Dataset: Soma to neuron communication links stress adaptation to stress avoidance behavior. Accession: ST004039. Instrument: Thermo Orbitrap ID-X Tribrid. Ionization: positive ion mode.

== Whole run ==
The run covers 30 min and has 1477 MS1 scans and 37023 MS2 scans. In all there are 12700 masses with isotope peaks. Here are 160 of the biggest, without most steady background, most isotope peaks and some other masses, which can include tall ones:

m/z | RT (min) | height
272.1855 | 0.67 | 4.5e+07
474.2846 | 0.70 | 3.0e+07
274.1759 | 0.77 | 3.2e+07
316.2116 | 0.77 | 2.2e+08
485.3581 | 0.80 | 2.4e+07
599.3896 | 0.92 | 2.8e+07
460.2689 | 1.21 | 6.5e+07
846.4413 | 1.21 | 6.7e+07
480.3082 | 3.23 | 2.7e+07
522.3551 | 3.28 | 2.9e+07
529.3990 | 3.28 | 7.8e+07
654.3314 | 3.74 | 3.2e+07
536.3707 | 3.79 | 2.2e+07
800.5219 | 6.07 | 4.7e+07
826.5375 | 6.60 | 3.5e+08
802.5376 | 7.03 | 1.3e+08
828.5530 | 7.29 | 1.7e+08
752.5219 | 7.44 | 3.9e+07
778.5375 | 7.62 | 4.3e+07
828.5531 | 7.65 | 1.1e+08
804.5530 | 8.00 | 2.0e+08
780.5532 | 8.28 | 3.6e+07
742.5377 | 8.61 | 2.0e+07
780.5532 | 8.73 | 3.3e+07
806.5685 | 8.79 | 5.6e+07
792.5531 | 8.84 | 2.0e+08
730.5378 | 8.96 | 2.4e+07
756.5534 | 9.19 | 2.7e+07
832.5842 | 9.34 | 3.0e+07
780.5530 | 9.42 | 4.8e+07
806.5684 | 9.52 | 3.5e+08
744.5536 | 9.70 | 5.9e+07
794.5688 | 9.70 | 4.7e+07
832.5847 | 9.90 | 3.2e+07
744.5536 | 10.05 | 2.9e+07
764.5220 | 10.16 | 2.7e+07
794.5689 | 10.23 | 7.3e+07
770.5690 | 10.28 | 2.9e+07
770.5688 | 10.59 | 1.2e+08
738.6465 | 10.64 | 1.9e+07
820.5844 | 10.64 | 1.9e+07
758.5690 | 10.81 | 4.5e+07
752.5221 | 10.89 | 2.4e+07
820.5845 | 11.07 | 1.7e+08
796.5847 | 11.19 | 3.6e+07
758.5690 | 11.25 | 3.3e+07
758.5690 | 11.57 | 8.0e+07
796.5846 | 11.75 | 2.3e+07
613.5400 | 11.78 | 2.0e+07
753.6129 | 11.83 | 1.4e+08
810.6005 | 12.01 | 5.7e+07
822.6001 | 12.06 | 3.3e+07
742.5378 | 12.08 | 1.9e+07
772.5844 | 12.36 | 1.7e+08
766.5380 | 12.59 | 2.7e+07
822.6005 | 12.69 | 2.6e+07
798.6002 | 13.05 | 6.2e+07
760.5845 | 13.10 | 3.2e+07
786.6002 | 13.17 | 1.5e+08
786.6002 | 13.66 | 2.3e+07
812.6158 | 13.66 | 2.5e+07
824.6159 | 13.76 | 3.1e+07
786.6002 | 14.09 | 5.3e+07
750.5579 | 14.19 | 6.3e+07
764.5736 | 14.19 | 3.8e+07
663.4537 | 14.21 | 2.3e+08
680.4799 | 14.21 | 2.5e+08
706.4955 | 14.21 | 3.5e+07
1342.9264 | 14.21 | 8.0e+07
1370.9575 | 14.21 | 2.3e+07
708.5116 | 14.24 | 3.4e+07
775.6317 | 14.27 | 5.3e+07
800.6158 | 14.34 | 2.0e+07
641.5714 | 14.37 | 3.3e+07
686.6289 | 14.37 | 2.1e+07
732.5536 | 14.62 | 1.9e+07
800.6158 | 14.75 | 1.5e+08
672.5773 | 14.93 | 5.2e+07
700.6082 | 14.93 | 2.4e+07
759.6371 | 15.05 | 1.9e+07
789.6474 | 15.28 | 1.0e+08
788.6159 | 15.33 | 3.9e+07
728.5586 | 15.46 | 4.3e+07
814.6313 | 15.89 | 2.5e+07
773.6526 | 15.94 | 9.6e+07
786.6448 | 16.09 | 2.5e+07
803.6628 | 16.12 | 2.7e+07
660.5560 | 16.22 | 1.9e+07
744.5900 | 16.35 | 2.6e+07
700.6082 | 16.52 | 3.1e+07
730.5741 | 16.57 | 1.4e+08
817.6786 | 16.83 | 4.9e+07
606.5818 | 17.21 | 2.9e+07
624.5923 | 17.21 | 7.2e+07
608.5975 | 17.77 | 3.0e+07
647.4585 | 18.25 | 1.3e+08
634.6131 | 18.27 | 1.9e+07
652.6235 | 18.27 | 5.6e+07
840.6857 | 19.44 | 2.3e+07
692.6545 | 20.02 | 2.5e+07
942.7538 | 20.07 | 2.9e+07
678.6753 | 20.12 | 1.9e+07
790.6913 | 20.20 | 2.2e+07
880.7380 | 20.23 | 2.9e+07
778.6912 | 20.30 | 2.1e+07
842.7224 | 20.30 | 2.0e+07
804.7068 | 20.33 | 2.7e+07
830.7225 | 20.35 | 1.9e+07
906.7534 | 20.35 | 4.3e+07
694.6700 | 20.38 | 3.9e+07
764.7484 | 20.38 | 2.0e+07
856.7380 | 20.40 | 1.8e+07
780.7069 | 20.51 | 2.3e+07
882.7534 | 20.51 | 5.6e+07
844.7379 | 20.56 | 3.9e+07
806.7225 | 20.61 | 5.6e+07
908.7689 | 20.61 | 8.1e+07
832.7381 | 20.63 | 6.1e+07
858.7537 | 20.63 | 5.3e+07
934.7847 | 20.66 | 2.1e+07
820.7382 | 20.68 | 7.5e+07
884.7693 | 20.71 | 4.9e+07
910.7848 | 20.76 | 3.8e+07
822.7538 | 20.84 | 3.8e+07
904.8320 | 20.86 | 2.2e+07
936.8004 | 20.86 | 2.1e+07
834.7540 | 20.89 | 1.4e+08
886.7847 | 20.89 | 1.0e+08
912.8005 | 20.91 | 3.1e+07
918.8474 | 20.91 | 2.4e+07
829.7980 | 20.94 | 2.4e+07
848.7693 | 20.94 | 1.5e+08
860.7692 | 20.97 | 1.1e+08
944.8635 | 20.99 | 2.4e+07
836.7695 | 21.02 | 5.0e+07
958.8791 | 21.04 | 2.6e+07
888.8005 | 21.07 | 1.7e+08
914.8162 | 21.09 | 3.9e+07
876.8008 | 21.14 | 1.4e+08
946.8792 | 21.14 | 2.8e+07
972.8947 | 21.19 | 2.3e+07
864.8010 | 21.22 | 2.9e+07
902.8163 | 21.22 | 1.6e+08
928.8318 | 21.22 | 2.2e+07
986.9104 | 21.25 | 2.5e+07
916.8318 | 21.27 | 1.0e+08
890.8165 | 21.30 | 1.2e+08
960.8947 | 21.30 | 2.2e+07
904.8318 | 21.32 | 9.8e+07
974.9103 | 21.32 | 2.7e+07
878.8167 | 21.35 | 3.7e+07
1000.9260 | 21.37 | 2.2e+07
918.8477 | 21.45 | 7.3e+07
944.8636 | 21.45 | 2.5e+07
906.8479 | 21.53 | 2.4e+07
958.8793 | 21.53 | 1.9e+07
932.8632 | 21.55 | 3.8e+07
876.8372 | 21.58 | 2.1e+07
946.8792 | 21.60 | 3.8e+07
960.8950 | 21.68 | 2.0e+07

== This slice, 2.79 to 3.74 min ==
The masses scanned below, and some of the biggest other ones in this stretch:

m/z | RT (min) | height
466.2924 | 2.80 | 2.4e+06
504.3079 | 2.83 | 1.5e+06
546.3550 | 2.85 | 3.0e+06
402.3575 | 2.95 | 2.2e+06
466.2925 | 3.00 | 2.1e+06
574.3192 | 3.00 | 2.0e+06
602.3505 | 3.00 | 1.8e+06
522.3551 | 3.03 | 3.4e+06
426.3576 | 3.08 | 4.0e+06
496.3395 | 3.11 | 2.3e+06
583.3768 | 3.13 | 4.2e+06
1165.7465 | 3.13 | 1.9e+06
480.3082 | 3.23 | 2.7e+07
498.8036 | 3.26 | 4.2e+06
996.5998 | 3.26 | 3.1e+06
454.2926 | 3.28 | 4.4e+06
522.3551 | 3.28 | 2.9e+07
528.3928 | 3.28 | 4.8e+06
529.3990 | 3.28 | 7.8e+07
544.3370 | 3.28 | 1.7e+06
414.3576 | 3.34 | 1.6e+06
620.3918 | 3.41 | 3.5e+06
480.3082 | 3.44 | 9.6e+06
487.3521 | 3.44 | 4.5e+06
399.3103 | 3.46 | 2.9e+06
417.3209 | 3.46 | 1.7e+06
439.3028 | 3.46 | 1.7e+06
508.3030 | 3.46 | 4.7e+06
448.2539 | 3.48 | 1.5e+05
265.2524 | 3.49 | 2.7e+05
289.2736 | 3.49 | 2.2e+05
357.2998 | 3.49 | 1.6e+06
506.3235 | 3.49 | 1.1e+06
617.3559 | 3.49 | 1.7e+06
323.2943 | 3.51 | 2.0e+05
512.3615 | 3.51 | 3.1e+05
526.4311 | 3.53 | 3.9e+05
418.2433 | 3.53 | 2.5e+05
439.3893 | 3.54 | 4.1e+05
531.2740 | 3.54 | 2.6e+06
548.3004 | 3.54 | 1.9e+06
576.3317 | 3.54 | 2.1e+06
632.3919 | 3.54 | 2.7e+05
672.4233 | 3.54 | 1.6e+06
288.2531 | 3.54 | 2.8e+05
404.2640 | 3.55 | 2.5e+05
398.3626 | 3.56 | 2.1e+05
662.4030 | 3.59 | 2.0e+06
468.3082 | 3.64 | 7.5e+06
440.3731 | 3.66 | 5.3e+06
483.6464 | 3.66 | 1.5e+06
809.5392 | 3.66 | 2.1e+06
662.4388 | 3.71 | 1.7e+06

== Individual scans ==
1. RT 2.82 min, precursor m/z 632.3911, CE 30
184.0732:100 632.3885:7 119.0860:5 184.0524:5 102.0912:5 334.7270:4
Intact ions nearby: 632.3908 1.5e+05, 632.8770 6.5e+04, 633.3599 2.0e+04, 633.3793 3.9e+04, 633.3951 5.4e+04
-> Tentatively the lipid PC 24:3;O (C32H58NO9P, [M+H]+).
Peak assignments:
  m/z 102.0912 C5H12NO+
  m/z 119.0860 C9H11+
  m/z 184.0732 C5H15NO4P+
  m/z 632.3885 C32H59NO9P+ (precursor)

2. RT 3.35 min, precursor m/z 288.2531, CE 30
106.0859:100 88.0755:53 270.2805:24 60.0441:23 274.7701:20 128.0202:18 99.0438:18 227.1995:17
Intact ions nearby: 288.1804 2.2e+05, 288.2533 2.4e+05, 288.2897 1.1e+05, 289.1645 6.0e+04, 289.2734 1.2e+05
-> [M+H]+ of C16H33NO3: Lauryl diethanolamide, CCCCCCCCCCCC(=O)N(CCO)CCO, or an isomer much like it. Class: Fatty Acyls.
Ranked candidates for C16H33NO3 [M+H]+:
  Lauryl diethanolamide, CCCCCCCCCCCC(=O)N(CCO)CCO: 0.15
  other: 0.85
Peak assignments:
  m/z 60.0441 C2H6NO+
  m/z 88.0755 C4H10NO+
  m/z 99.0438 C5H7O2+
  m/z 106.0859 C4H12NO2+
  m/z 227.1995 C14H27O2+ (loss of C2H7NO)

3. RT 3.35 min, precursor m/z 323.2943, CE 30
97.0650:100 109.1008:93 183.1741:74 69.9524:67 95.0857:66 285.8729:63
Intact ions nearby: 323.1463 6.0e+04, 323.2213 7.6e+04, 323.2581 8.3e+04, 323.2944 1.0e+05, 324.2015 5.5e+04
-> Best ion formula, uncertain: C21H39O2+. The spectrum may be mixed.
Peak assignments:
  m/z 95.0857 C7H11+
  m/z 97.0650 C6H9O+
  m/z 109.1008 C8H13+
  m/z 183.1741 C12H23O+

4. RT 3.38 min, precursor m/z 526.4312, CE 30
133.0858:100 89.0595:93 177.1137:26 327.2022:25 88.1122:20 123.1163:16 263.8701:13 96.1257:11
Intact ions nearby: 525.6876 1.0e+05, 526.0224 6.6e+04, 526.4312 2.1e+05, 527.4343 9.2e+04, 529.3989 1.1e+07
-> Ion formula C27H60NO8+; adduct and structure open. Class: Organooxygen compounds.
Peak assignments:
  m/z 123.1163 C9H15+

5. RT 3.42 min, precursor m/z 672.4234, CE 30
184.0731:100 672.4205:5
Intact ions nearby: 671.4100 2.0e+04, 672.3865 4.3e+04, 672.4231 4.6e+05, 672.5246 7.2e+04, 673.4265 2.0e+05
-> C35H63NO9P+; most likely C35H62NO9P as [M+H]+. No structure assigned. Class: Glycerophospholipids.
Peak assignments:
  m/z 184.0731 C5H15NO4P+
  m/z 672.4205 C35H63NO9P+ (precursor)

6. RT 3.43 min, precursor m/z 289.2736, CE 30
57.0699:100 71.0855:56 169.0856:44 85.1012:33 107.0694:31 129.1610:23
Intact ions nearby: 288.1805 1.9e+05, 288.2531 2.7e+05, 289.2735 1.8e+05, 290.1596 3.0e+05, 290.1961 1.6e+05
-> C17H37O3+; most likely C17H36O3 as [M+H]+. No structure assigned. Class: Organooxygen compounds.
Ranked candidates for C17H36O3 [M+H]+:
  2-(2-tridecoxyethoxy)ethanol, CCCCCCCCCCCCCOCCOCCO: 0.27
  other: 0.73
Peak assignments:
  m/z 57.0699 C4H9+
  m/z 71.0855 C5H11+
  m/z 85.1012 C6H13+
  m/z 107.0694 C4H11O3+

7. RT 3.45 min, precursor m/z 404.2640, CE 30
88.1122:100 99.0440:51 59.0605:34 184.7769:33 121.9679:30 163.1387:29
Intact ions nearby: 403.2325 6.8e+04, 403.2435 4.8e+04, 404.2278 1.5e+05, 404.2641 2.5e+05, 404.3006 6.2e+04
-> Best ion formula, uncertain: C20H38NO7+. This scan alone may not settle the call.
Peak assignments:
  m/z 88.1122 C5H14N+
  m/z 99.0440 C5H7O2+

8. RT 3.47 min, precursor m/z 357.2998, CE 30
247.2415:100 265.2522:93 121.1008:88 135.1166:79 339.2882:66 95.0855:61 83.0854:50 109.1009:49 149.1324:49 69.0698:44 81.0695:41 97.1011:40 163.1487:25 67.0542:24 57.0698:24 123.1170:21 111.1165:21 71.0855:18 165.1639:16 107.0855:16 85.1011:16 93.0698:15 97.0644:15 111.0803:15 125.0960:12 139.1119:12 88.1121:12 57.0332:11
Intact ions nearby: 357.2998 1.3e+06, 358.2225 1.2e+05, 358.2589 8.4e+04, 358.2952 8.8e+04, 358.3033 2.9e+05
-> C21H40O4, seen as [M+H]+: MG 18:1. (monoacylglycerol).
Peak assignments:
  m/z 57.0332 C3H5O+
  m/z 57.0698 C4H9+
  m/z 67.0542 C5H7+
  m/z 69.0698 C5H9+
  m/z 71.0855 C5H11+
  m/z 81.0695 C6H9+
  m/z 83.0854 C6H11+
  m/z 85.1011 C6H13+
  m/z 93.0698 C7H9+
  m/z 95.0855 C7H11+
  m/z 97.0644 C6H9O+
  m/z 97.1011 C7H13+
  m/z 107.0855 C8H11+
  m/z 109.1009 C8H13+
  m/z 111.0803 C7H11O+
  m/z 111.1165 C8H15+
  m/z 121.1008 C9H13+
  m/z 123.1170 C9H15+
  m/z 125.0960 C8H13O+
  m/z 135.1166 C10H15+
  m/z 139.1119 C9H15O+
  m/z 149.1324 C11H17+
  m/z 163.1487 C12H19+
  m/z 165.1639 C12H21+
  m/z 247.2415 C18H31+
  m/z 265.2522 C18H33O+ (loss of C3H8O3)
  m/z 339.2882 C21H39O3+ (loss of H2O)

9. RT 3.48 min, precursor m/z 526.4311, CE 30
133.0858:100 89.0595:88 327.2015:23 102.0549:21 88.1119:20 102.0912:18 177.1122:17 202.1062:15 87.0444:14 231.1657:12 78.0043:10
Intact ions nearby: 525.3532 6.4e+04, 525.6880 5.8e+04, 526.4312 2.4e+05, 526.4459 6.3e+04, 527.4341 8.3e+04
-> Ion formula C27H60NO8+; adduct and structure open. Class: Organooxygen compounds.
Peak assignments:
  m/z 87.0444 C4H7O2+
  m/z 202.1062 C9H16NO4+
  m/z 327.2015 C14H31O8+

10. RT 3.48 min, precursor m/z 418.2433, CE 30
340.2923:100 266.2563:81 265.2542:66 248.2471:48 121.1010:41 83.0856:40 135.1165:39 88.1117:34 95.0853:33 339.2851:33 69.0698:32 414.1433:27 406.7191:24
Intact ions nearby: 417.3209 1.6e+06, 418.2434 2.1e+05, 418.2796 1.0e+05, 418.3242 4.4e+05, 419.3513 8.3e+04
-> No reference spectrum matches. No formula scored well. Fragments with one fitting formula: 135.1165 C10H15+, 121.1010 C9H13+, 95.0853 C7H11+, 88.1117 C5H14N+, 83.0856 C6H11+, 69.0698 C5H9+. The spectrum may be mixed.

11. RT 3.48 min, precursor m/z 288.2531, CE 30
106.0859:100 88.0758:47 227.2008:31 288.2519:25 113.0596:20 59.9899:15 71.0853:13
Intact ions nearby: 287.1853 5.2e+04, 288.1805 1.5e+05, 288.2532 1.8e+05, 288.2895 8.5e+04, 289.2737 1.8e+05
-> [M+H]+ of C16H33NO3: Lauryl diethanolamide, CCCCCCCCCCCC(=O)N(CCO)CCO, or an isomer much like it. Class: Fatty Acyls.
Ranked candidates for C16H33NO3 [M+H]+:
  Lauryl diethanolamide, CCCCCCCCCCCC(=O)N(CCO)CCO: 0.16
  other: 0.84
Peak assignments:
  m/z 71.0853 C5H11+
  m/z 88.0758 C4H10NO+
  m/z 106.0859 C4H12NO2+
  m/z 113.0596 C6H9O2+
  m/z 227.2008 C14H27O2+ (loss of C2H7NO)
  m/z 288.2519 C16H34NO3+ (precursor)

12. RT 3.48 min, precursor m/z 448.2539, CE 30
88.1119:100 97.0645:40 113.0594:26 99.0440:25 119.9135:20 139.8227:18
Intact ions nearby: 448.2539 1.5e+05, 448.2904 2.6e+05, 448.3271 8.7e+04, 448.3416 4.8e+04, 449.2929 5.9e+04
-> Best ion formula, uncertain: C21H38NO9+. The spectrum may be mixed.
Peak assignments:
  m/z 88.1119 C5H14N+
  m/z 97.0645 C6H9O+
  m/z 99.0440 C5H7O2+
  m/z 113.0594 C6H9O2+

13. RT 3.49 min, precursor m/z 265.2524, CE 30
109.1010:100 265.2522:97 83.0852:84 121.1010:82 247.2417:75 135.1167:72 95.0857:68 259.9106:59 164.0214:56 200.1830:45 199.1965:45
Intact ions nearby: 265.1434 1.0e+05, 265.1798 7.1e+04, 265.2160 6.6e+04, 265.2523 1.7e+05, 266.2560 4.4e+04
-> Appears at about the same time as scan 8, which has this ion among its fragments, so it may be a piece broken off in the ion source. Without that clue: Ion formula C18H33O+; adduct and structure open.
Peak assignments:
  m/z 83.0852 C6H11+
  m/z 95.0857 C7H11+
  m/z 109.1010 C8H13+
  m/z 121.1010 C9H13+
  m/z 135.1167 C10H15+
  m/z 247.2417 C18H31+ (loss of H2O)
  m/z 265.2522 C18H33O+ (precursor)

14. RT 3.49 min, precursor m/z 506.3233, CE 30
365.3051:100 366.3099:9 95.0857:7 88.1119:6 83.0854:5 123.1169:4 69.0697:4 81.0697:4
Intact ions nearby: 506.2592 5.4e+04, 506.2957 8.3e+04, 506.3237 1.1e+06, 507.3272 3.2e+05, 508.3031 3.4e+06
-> Fragments are those of a lysophosphatidylethanolamine. Mass fits LPE 20:2, C25H48NO7P, as [M+H]+. Double-bond position and branching are not determined.
Peak assignments:
  m/z 69.0697 C5H9+
  m/z 81.0697 C6H9+
  m/z 83.0854 C6H11+
  m/z 88.1119 C5H14N+
  m/z 95.0857 C7H11+
  m/z 123.1169 C9H15+
  m/z 365.3051 C23H41O3+

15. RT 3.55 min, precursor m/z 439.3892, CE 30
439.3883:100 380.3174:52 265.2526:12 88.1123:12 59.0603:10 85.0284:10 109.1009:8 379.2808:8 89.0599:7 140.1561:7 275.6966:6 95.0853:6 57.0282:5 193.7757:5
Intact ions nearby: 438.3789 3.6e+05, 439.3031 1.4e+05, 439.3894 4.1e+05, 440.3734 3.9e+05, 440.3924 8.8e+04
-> Ion formula C26H51N2O3+; adduct and structure open.

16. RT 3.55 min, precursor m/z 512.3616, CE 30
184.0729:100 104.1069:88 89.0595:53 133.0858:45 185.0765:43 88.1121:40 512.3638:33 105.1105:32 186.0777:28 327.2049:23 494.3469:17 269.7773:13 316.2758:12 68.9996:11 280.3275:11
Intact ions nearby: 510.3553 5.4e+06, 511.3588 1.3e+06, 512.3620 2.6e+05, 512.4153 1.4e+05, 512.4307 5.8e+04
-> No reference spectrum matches. No formula scored well. Fragments with one fitting formula: 133.0858 C6H13O3+, 104.1069 C5H14NO+, 89.0595 C4H9O2+, 88.1121 C5H14N+. Possible markers: 133.0858 (polyethylene glycol unit), 104.1069 (choline), 89.0595 (polyethylene glycol unit). The spectrum may be mixed.

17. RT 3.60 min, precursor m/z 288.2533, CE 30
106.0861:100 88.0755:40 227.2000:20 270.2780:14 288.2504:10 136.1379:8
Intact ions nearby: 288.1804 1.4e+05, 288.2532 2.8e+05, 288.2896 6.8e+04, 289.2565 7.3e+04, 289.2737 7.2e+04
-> [M+H]+ of C16H33NO3: Lauryl diethanolamide, CCCCCCCCCCCC(=O)N(CCO)CCO, or an isomer much like it. Class: Fatty Acyls.
Ranked candidates for C16H33NO3 [M+H]+:
  Lauryl diethanolamide, CCCCCCCCCCCC(=O)N(CCO)CCO: 0.16
  other: 0.84
Peak assignments:
  m/z 88.0755 C4H10NO+
  m/z 106.0861 C4H12NO2+
  m/z 227.2000 C14H27O2+ (loss of C2H7NO)
  m/z 288.2504 C16H34NO3+ (precursor)

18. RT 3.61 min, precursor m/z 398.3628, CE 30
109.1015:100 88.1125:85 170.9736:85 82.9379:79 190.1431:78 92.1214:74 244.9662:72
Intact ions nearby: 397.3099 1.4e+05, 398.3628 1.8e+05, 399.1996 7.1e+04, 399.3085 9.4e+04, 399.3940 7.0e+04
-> Best ion formula, uncertain: C24H48NO3+. This scan alone may not settle the call. Some main peaks are unassigned, so the spectrum may be mixed. The spectrum may be mixed.

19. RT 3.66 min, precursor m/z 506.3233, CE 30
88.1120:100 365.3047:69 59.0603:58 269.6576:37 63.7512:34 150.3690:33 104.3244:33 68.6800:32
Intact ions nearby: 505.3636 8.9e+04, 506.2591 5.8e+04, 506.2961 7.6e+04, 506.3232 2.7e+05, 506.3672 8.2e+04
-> Ion formula C25H49NO7P+; adduct and structure open. This scan alone may not settle the call. Some main peaks are unassigned, so the spectrum may be mixed. The spectrum may be mixed.

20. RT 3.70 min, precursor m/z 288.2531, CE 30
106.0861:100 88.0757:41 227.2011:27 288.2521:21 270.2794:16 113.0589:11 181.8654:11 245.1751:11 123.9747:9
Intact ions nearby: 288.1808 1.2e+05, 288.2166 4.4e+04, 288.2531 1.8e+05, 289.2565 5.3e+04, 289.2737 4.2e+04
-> [M+H]+ of C16H33NO3: Lauryl diethanolamide, CCCCCCCCCCCC(=O)N(CCO)CCO, or an isomer much like it. Class: Fatty Acyls.
Ranked candidates for C16H33NO3 [M+H]+:
  Lauryl diethanolamide, CCCCCCCCCCCC(=O)N(CCO)CCO: 0.15
  other: 0.85
Peak assignments:
  m/z 88.0757 C4H10NO+
  m/z 106.0861 C4H12NO2+
  m/z 113.0589 C6H9O2+
  m/z 227.2011 C14H27O2+ (loss of C2H7NO)
  m/z 288.2521 C16H34NO3+ (precursor)

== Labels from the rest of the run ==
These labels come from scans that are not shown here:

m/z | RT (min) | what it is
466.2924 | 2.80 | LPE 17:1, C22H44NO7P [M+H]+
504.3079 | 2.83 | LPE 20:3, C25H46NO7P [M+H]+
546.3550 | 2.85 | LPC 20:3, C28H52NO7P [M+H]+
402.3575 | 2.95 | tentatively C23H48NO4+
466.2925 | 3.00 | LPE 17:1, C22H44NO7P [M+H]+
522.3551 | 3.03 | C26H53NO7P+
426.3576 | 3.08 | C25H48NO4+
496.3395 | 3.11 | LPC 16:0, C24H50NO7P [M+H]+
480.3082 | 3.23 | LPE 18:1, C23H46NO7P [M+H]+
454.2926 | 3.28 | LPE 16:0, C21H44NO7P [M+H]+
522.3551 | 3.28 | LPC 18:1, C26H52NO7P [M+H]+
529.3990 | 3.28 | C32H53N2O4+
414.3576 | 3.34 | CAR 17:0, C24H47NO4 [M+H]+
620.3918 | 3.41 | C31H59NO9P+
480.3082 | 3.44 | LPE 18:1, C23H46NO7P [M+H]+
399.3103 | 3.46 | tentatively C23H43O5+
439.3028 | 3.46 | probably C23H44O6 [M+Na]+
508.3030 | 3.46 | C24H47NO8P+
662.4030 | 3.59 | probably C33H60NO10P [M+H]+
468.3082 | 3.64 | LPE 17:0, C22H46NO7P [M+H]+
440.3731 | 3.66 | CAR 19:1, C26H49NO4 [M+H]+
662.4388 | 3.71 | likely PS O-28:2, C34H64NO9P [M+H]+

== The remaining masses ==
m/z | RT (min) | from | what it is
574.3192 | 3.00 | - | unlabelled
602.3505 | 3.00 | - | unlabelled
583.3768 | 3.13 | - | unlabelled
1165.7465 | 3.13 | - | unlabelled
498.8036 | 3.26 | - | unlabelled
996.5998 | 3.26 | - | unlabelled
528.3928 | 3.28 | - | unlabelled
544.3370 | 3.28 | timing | probably [M+Na]+ of the molecule that gives 522.3551 (LPC 18:1)
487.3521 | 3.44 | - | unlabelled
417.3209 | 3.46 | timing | probably [M+H]+ of the molecule that gives 439.3028 (C23H44O6)
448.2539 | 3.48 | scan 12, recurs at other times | tentatively C21H38NO9+ (the spectrum may be mixed) (perhaps background, or a peak's tail)
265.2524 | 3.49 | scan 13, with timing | C18H33O+, probably an in-source fragment of the molecule that gives 357.2998 (putatively MG 18:1)
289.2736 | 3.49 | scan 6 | probably C17H36O3 [M+H]+
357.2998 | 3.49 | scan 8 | putatively MG 18:1, C21H40O4 [M+H]+
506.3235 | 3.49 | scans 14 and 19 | LPE 20:2, C25H48NO7P [M+H]+
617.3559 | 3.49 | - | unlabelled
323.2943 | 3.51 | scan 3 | tentatively C21H39O2+ (the spectrum may be mixed)
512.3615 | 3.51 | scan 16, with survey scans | probably an isotope peak of 510.3552
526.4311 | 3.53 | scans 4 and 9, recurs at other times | C27H60NO8+ (perhaps background, or a peak's tail)
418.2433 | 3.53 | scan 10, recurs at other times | unlabelled (perhaps background, or a peak's tail)
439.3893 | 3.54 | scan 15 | probably C26H51N2O3+
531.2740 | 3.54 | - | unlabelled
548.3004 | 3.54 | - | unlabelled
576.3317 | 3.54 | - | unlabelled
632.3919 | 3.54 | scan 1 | tentatively PC 24:3;O, C32H58NO9P [M+H]+
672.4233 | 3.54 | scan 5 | probably C35H62NO9P [M+H]+
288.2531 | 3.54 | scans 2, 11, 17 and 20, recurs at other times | Lauryl diethanolamide or an isomer, C16H33NO3 [M+H]+, usually a lab contaminant (perhaps background, or a peak's tail)
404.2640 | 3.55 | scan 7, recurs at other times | tentatively C20H38NO7+ (perhaps background, or a peak's tail)
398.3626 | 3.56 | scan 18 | tentatively C24H48NO3+ (the spectrum may be mixed)
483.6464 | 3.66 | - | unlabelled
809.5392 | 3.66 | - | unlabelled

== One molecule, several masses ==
- At 3.28 min, 2 masses probably come from one molecule, LPC 18:1 (C26H52NO7P): 522.3551 [M+H]+ and 544.3370 [M+Na]+.
- At 3.46 min, 2 masses probably come from one molecule, C23H44O6: 439.3028 [M+Na]+ and 417.3209 [M+H]+.
- At 3.49 min, 2 masses probably come from one molecule, putatively MG 18:1 (C21H40O4): 357.2998 [M+H]+ and 265.2524 fragment.